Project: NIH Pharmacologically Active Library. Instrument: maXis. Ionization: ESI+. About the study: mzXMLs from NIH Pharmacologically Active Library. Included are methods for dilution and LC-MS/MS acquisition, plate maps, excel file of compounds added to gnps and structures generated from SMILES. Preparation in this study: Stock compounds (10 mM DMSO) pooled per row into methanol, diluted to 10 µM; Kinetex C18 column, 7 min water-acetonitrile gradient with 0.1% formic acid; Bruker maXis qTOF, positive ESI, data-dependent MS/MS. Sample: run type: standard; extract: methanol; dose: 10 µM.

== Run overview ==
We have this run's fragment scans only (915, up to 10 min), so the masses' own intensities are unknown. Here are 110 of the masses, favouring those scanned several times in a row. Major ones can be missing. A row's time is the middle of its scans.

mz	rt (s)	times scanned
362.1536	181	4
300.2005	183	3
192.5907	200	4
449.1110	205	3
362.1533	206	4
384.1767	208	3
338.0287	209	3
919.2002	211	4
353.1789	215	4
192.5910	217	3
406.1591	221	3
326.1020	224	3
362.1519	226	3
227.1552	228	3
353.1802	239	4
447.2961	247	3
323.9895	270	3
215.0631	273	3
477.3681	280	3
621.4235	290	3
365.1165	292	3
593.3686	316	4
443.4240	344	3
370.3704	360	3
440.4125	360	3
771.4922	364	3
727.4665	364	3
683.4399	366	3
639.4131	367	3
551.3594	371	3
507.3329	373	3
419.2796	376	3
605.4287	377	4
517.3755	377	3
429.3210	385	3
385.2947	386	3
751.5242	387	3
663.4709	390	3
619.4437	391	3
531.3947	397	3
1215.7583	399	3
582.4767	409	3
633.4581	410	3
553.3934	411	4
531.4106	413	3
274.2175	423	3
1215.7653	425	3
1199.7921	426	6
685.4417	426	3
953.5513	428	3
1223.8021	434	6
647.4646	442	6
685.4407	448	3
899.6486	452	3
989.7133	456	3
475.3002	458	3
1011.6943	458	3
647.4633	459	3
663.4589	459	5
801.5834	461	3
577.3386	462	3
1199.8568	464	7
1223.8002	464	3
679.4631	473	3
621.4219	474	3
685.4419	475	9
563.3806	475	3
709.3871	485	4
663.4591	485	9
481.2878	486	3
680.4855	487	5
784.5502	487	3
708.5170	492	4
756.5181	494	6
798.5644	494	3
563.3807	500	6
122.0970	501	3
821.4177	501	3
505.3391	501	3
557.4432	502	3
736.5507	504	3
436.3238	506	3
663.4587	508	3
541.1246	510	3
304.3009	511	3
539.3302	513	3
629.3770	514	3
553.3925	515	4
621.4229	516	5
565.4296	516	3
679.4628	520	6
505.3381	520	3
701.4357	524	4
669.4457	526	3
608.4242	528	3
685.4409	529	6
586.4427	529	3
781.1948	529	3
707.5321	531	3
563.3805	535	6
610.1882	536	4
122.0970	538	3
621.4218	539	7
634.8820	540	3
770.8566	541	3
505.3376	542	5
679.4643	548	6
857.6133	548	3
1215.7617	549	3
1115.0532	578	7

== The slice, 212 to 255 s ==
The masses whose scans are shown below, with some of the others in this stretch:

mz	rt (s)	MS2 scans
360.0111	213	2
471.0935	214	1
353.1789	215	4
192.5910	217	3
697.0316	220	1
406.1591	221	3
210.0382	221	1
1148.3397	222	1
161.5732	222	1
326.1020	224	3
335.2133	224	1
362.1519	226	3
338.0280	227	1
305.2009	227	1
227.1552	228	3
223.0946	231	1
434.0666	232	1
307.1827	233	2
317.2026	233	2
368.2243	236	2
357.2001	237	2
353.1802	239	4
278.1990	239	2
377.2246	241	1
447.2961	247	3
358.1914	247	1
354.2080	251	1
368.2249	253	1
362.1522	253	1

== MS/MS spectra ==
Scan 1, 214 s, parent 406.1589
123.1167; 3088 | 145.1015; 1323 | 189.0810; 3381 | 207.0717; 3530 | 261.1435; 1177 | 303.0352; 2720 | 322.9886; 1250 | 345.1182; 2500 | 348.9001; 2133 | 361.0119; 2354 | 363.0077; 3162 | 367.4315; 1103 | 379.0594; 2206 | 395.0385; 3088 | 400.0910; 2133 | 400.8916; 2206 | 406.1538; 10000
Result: Ion formula C21H25N3NaO2S+; adduct and structure open. This ion alone may not settle the call.

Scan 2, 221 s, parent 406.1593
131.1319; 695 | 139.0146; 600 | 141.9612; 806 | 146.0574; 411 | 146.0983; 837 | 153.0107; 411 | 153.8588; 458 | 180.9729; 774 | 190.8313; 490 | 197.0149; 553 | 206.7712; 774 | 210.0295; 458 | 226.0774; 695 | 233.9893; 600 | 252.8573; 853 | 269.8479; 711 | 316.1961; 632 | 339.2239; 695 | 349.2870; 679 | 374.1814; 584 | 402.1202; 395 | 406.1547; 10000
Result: Ion formula C21H25N3NaO2S+; adduct and structure open. This ion alone may not settle the call.

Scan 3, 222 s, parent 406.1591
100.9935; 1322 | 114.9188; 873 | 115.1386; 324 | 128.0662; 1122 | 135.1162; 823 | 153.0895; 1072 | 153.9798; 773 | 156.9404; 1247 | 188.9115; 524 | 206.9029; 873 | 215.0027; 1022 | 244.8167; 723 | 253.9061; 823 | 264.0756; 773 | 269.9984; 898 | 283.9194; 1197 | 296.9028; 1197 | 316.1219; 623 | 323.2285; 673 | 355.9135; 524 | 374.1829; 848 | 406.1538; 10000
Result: Ion formula C21H25N3NaO2S+; adduct and structure open. This ion alone may not settle the call.

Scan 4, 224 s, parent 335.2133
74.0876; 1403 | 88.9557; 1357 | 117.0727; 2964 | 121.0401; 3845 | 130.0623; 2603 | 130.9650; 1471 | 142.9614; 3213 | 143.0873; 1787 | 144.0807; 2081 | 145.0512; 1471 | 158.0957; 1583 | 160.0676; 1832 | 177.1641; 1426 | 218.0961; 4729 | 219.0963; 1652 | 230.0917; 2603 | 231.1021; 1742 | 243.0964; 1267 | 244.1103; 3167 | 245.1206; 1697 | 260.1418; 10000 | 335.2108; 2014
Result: Best ion formula, uncertain: C22H27N2O+. Much of the strong signal is not assigned to this ion.

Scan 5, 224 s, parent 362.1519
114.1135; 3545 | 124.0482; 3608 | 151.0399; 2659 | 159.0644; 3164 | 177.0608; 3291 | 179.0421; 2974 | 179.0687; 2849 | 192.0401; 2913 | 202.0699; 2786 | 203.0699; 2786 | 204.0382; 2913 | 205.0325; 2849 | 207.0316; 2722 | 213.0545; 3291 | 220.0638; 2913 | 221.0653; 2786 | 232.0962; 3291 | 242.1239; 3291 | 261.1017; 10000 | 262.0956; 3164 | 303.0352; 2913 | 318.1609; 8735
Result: [M+H]+ of C18H20FN3O4; best candidate, uncertain: Levofloxacin, CC1COc2c(N3CCN(C)CC3)c(F)cc3c(=O)c(C(=O)O)cn1c23. Estimated probability 0.57. Class: Quinolines and derivatives.
Possible structures for C18H20FN3O4 [M+H]+ (probability):
- Levofloxacin, CC1COc2c(N3CCN(C)CC3)c(F)cc3c(=O)c(C(=O)O)cn1c23 0.57
- COc1c(N2CCNCC2)c(F)cc2c(=O)c(C(=O)O)cn(C3CC3)c12 0.07
- CC1CN(c2c(F)cc3c(=O)c(C(=O)O)cn(C4CC4)c3c2O)CCN1 0.03
- CC1COc2c(F)c(N3CCN(C)CC3)cc3c(=O)c(C(=O)O)cn1c23 0.03
- CC1CNCCN1c1c(F)cc2c(=O)c(C(=O)O)cn(C3CC3)c2c1O (in silico) 0.03
- other 0.27
Fragment ions:
- m/z 159.0644 C7H11O4+
- m/z 179.0687 C10H11O3+
- m/z 204.0382 C9H6N3O3+
- m/z 318.1609 C17H21FN3O2+

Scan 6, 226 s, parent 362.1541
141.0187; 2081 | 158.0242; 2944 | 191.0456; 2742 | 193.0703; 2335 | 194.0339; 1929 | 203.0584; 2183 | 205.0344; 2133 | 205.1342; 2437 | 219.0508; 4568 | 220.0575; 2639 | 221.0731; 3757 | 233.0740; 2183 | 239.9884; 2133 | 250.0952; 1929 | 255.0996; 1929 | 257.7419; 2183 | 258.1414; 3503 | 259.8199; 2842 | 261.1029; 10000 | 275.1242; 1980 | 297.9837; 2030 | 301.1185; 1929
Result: [M+H]+ of C18H20FN3O4; best candidate, uncertain: Levofloxacin, CC1COc2c(N3CCN(C)CC3)c(F)cc3c(=O)c(C(=O)O)cn1c23. Estimated probability 0.57. Class: Quinolines and derivatives.
Possible structures for C18H20FN3O4 [M+H]+ (probability):
- Levofloxacin, CC1COc2c(N3CCN(C)CC3)c(F)cc3c(=O)c(C(=O)O)cn1c23 0.57
- COc1c(N2CCNCC2)c(F)cc2c(=O)c(C(=O)O)cn(C3CC3)c12 0.06
- CC1CN(c2c(F)cc3c(=O)c(C(=O)O)cn(C4CC4)c3c2O)CCN1 0.04
- CC1CNCCN1c1c(F)cc2c(=O)c(C(=O)O)cn(C3CC3)c2c1O (in silico) 0.04
- other 0.29
Fragment ions:
- m/z 141.0187 C6H5O4+
- m/z 275.1242 C16H19O4+
- m/z 301.1185 C16H17N2O4+

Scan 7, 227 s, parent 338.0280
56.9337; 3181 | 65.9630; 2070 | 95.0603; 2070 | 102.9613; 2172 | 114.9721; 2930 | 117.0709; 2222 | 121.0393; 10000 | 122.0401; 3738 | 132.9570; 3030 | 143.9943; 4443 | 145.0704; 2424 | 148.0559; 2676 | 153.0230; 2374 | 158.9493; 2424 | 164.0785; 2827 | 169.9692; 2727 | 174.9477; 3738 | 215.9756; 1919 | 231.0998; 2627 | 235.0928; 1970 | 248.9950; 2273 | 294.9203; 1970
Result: [M+H]+ of C13H11N3O4S2; best candidate, uncertain: tenoxicam, CN1C(C(=O)Nc2ccccn2)=C(O)c2sccc2S1(=O)=O.

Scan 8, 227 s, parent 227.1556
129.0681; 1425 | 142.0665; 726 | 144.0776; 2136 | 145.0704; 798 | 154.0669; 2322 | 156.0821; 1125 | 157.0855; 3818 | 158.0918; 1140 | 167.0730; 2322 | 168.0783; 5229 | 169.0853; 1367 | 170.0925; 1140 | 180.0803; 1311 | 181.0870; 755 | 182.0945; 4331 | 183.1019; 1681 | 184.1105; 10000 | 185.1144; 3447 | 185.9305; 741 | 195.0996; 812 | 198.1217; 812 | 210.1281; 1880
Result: [M+H]+ of C15H18N2; best candidate, uncertain: Pirlindole, Cc1ccc2c(c1)c1c3n2CCNC3CCC1. Estimated probability 0.65. Class: Indoles and derivatives.
Possible structures for C15H18N2 [M+H]+ (probability):
- Pirlindole, Cc1ccc2c(c1)c1c3n2CCNC3CCC1 0.65
- 3,11-dimethyl-1,2,4,5-tetrahydroazepino[4,5-b]quinoline, Cc1c2c(nc3ccccc13)CCN(C)CC2 0.04
- CN1CCc2c3n(c4ccccc24)CCCC31 0.04
- other 0.27
Fragment ions:
- m/z 129.0681 C10H9+
- m/z 142.0665 C10H8N+
- m/z 156.0821 C11H10N+
- m/z 168.0783 C12H10N+
- m/z 182.0945 C13H12N+
- m/z 184.1105 C13H14N+
- m/z 210.1281 C15H16N+

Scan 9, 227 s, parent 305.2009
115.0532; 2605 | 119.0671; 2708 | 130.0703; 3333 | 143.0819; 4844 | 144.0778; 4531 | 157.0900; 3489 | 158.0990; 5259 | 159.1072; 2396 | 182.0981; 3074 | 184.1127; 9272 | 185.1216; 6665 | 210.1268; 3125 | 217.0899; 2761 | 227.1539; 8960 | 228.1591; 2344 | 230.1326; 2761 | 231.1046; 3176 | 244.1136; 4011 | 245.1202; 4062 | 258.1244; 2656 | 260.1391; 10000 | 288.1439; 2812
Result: Best ion formula, uncertain: C21H25N2+. Much of the strong signal is not assigned to this ion.

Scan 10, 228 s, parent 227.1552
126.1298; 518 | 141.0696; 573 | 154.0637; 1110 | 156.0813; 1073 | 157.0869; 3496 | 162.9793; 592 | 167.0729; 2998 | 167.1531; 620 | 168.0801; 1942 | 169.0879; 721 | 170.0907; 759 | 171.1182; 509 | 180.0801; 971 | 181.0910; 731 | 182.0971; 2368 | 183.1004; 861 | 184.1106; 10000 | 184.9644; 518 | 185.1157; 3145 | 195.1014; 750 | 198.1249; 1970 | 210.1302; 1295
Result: [M+H]+ of C15H18N2; best candidate, uncertain: Pirlindole, Cc1ccc2c(c1)c1c3n2CCNC3CCC1. Estimated probability 0.66. Class: Indoles and derivatives.
Possible structures for C15H18N2 [M+H]+ (probability):
- Pirlindole, Cc1ccc2c(c1)c1c3n2CCNC3CCC1 0.66
- 3,11-dimethyl-1,2,4,5-tetrahydroazepino[4,5-b]quinoline, Cc1c2c(nc3ccccc13)CCN(C)CC2 0.04
- CN1CCc2c3n(c4ccccc24)CCCC31 0.04
- other 0.26
Fragment ions:
- m/z 141.0696 C11H9+
- m/z 154.0637 C11H8N+
- m/z 156.0813 C11H10N+
- m/z 168.0801 C12H10N+
- m/z 171.1182 C13H15+
- m/z 182.0971 C13H12N+
- m/z 184.1106 C13H14N+
- m/z 198.1249 C14H16N+

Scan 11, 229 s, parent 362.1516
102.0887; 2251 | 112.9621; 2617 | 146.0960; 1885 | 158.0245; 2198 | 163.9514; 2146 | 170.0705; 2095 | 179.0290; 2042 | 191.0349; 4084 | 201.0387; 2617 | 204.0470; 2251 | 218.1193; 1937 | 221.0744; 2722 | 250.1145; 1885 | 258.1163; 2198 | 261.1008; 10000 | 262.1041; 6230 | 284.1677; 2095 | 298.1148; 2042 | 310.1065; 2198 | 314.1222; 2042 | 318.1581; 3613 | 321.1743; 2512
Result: [M+H]+ of C18H20FN3O4; best candidate, uncertain: Levofloxacin, CC1COc2c(N3CCN(C)CC3)c(F)cc3c(=O)c(C(=O)O)cn1c23. Estimated probability 0.57. Class: Quinolines and derivatives.
Possible structures for C18H20FN3O4 [M+H]+ (probability):
- Levofloxacin, CC1COc2c(N3CCN(C)CC3)c(F)cc3c(=O)c(C(=O)O)cn1c23 0.57
- COc1c(N2CCNCC2)c(F)cc2c(=O)c(C(=O)O)cn(C3CC3)c12 0.05
- CC1CNCCN1c1c(F)cc2c(=O)c(C(=O)O)cn(C3CC3)c2c1O (in silico) 0.04
- other 0.34
Fragment ions:
- m/z 191.0349 C10H7O4+
- m/z 204.0470 C11H7FNO2+
- m/z 221.0744 C16H10F+
- m/z 262.1041 C14H16NO4+
- m/z 298.1148 C16H16N3O3+
- m/z 318.1581 C17H21FN3O2+

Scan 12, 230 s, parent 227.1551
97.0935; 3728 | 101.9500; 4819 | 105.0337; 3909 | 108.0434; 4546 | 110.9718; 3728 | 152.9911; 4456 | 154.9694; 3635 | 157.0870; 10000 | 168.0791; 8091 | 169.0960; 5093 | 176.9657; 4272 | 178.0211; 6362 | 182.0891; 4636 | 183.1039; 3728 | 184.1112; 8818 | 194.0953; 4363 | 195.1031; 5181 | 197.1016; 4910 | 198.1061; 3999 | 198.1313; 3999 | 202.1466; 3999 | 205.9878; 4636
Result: [M+H]+ of C15H18N2; best candidate, uncertain: Pirlindole, Cc1ccc2c(c1)c1c3n2CCNC3CCC1. Much of the strong signal is not assigned to this ion.

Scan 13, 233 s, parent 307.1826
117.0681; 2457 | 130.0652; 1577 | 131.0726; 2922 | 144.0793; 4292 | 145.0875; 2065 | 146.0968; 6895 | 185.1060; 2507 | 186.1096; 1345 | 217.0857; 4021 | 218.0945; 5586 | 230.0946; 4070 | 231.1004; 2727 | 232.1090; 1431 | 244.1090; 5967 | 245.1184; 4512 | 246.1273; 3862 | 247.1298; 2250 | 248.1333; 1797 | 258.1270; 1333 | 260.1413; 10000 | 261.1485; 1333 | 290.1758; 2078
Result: Best ion formula, uncertain: C20H23N2O+. Estimated probability 0.88.
Fragment ions:
- m/z 117.0681 C9H9+
- m/z 130.0652 C9H8N+
- m/z 144.0793 C10H10N+
- m/z 146.0968 C10H12N+
- m/z 185.1060 C12H13N2+
- m/z 218.0945 C16H12N+
- m/z 230.0946 C17H12N+
- m/z 232.1090 C17H14N+
- m/z 244.1090 C18H14N+
- m/z 246.1273 C18H16N+
- m/z 258.1270 C19H16N+
- m/z 260.1413 C19H18N+

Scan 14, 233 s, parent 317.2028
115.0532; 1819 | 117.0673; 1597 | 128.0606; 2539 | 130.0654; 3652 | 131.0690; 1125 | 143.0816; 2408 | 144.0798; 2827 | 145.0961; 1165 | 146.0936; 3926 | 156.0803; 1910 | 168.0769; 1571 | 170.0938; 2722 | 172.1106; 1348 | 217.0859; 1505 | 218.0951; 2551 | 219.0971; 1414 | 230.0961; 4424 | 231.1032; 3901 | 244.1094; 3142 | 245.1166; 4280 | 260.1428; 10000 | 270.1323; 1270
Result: Likely formula C22H24N2 ([M+H]+, ion C22H25N2+). Estimated probability 0.80.
Fragment ions:
- m/z 115.0532 C9H7+
- m/z 130.0654 C9H8N+
- m/z 144.0798 C10H10N+
- m/z 156.0803 C11H10N+
- m/z 172.1106 C12H14N+
- m/z 218.0951 C16H12N+
- m/z 230.0961 C17H12N+
- m/z 244.1094 C18H14N+
- m/z 260.1428 C19H18N+

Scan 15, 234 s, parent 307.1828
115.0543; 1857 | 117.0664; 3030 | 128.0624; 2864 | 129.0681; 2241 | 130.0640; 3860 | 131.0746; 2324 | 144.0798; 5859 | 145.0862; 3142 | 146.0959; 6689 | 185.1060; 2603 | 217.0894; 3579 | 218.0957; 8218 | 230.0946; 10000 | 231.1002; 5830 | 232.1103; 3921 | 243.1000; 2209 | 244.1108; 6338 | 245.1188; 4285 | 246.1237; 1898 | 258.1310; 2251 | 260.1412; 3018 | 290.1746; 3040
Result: Best ion formula, uncertain: C20H23N2O+. Estimated probability 0.88.
Fragment ions:
- m/z 115.0543 C9H7+
- m/z 129.0681 C10H9+
- m/z 130.0640 C9H8N+
- m/z 144.0798 C10H10N+
- m/z 146.0959 C10H12N+
- m/z 185.1060 C12H13N2+
- m/z 218.0957 C16H12N+
- m/z 230.0946 C17H12N+
- m/z 232.1103 C17H14N+
- m/z 244.1108 C18H14N+
- m/z 260.1412 C19H18N+

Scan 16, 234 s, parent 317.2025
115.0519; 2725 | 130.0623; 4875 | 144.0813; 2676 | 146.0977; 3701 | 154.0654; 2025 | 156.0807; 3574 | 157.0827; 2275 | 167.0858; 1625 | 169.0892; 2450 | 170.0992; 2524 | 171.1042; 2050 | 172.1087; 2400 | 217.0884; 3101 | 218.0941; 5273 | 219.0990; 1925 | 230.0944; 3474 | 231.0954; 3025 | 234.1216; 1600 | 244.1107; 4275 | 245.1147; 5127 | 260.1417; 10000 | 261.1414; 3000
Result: Likely formula C22H24N2 ([M+H]+, ion C22H25N2+).

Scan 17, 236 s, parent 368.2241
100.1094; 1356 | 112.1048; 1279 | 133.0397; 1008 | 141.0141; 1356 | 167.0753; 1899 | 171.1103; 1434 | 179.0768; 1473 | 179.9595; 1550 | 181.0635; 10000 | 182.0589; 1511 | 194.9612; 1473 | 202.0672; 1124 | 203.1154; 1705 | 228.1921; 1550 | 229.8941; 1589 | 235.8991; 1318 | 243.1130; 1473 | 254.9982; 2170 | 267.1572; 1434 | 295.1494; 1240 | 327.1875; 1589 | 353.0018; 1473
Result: [M]+ of C23H30NO3; best candidate, uncertain: Propantheline, CC(C)[N+](C)(CCOC(=O)C1c2ccccc2Oc2ccccc21)C(C)C. Much of the strong signal is not assigned to this ion.

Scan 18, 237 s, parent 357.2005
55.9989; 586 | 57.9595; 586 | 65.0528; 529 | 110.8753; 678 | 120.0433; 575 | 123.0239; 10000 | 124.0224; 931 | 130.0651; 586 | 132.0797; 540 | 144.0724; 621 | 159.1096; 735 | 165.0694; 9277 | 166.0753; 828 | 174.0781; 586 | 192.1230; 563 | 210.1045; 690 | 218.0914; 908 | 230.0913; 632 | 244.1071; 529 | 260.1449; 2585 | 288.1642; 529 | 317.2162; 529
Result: [M+H]+ of C21H25FN2O2; best candidate, uncertain: Fluanisone, COc1ccccc1N1CCN(CCCC(=O)c2ccc(F)cc2)CC1. Estimated probability 0.61. Class: Organooxygen compounds.
Possible structures for C21H25FN2O2 [M+H]+ (probability):
- Fluanisone, COc1ccccc1N1CCN(CCCC(=O)c2ccc(F)cc2)CC1 0.61
- COc1ccccc1N1CCN(CCCC(=O)c2cccc(F)c2)CC1 0.14
- other 0.25

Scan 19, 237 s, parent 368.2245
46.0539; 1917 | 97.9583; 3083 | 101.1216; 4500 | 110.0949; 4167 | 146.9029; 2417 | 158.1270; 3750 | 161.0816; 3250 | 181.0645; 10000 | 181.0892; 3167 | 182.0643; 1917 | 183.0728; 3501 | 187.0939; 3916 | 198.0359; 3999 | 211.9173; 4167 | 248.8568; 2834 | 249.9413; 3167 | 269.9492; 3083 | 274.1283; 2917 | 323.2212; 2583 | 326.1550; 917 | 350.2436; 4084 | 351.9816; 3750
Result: Best ion formula, uncertain: C23H30NO3+. This scan alone may not settle the call. Much of the strong signal is not assigned to this ion.

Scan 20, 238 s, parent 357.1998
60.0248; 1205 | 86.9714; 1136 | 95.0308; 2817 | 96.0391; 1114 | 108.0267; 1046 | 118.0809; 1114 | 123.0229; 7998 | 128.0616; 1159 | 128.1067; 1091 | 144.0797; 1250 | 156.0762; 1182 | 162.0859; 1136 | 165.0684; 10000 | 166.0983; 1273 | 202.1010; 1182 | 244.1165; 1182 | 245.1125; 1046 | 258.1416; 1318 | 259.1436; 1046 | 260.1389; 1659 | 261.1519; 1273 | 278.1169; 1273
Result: [M+H]+ of C21H25FN2O2; best candidate, uncertain: Fluanisone, COc1ccccc1N1CCN(CCCC(=O)c2ccc(F)cc2)CC1. Estimated probability 0.65. Class: Organooxygen compounds.
Possible structures for C21H25FN2O2 [M+H]+ (probability):
- Fluanisone, COc1ccccc1N1CCN(CCCC(=O)c2ccc(F)cc2)CC1 0.65
- other 0.35
Fragment ions:
- m/z 60.0248 C2H3FN+
- m/z 128.1067 C7H14NO+
- m/z 165.0684 C13H9+
- m/z 202.1010 C13H13FN+
- m/z 259.1436 C15H19N2O2+

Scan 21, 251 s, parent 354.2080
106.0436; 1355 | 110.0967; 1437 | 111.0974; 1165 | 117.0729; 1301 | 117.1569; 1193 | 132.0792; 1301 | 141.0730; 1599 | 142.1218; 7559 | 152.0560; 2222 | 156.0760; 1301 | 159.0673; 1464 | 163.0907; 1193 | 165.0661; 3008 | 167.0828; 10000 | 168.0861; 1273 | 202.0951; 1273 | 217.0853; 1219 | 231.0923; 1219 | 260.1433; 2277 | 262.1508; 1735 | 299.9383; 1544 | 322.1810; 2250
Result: Best ion formula, uncertain: C22H28NO3+. Much of the strong signal is not assigned to this ion.

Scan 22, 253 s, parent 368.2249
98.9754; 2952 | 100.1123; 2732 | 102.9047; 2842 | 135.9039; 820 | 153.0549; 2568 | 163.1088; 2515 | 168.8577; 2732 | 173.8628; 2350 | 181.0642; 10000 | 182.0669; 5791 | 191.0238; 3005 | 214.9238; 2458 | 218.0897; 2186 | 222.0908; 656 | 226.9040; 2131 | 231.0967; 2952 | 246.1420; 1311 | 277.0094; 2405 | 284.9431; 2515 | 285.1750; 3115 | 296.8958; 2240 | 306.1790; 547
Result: Ion formula C23H30NO3+; adduct and structure open. Much of the strong signal is not assigned to this ion.

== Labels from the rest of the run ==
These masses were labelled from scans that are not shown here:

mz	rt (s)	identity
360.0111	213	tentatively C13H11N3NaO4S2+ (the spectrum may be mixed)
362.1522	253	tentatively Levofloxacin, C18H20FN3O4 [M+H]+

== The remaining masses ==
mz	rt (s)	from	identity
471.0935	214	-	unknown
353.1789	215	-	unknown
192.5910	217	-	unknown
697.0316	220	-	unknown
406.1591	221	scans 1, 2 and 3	probably C21H25N3NaO2S+
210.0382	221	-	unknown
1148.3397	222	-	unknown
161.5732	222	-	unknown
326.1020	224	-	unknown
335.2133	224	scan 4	tentatively C22H27N2O+ (the spectrum may be mixed)
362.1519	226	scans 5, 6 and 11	tentatively Levofloxacin, C18H20FN3O4 [M+H]+
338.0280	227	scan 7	tentatively tenoxicam, C13H11N3O4S2 [M+H]+
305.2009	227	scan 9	tentatively C21H25N2+ (the spectrum may be mixed)
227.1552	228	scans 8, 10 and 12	tentatively Pirlindole, C15H18N2 [M+H]+
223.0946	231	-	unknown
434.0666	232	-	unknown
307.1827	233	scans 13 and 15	tentatively C20H23N2O+
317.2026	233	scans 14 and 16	probably C22H24N2 [M+H]+
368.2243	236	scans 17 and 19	tentatively Propantheline, C23H30NO3 [M]+ (the spectrum may be mixed)
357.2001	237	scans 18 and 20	tentatively Fluanisone, C21H25FN2O2 [M+H]+
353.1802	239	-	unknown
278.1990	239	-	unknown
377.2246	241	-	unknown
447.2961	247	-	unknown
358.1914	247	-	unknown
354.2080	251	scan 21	tentatively C22H28NO3+ (the spectrum may be mixed)
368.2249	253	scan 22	probably C23H30NO3+ (the spectrum may be mixed)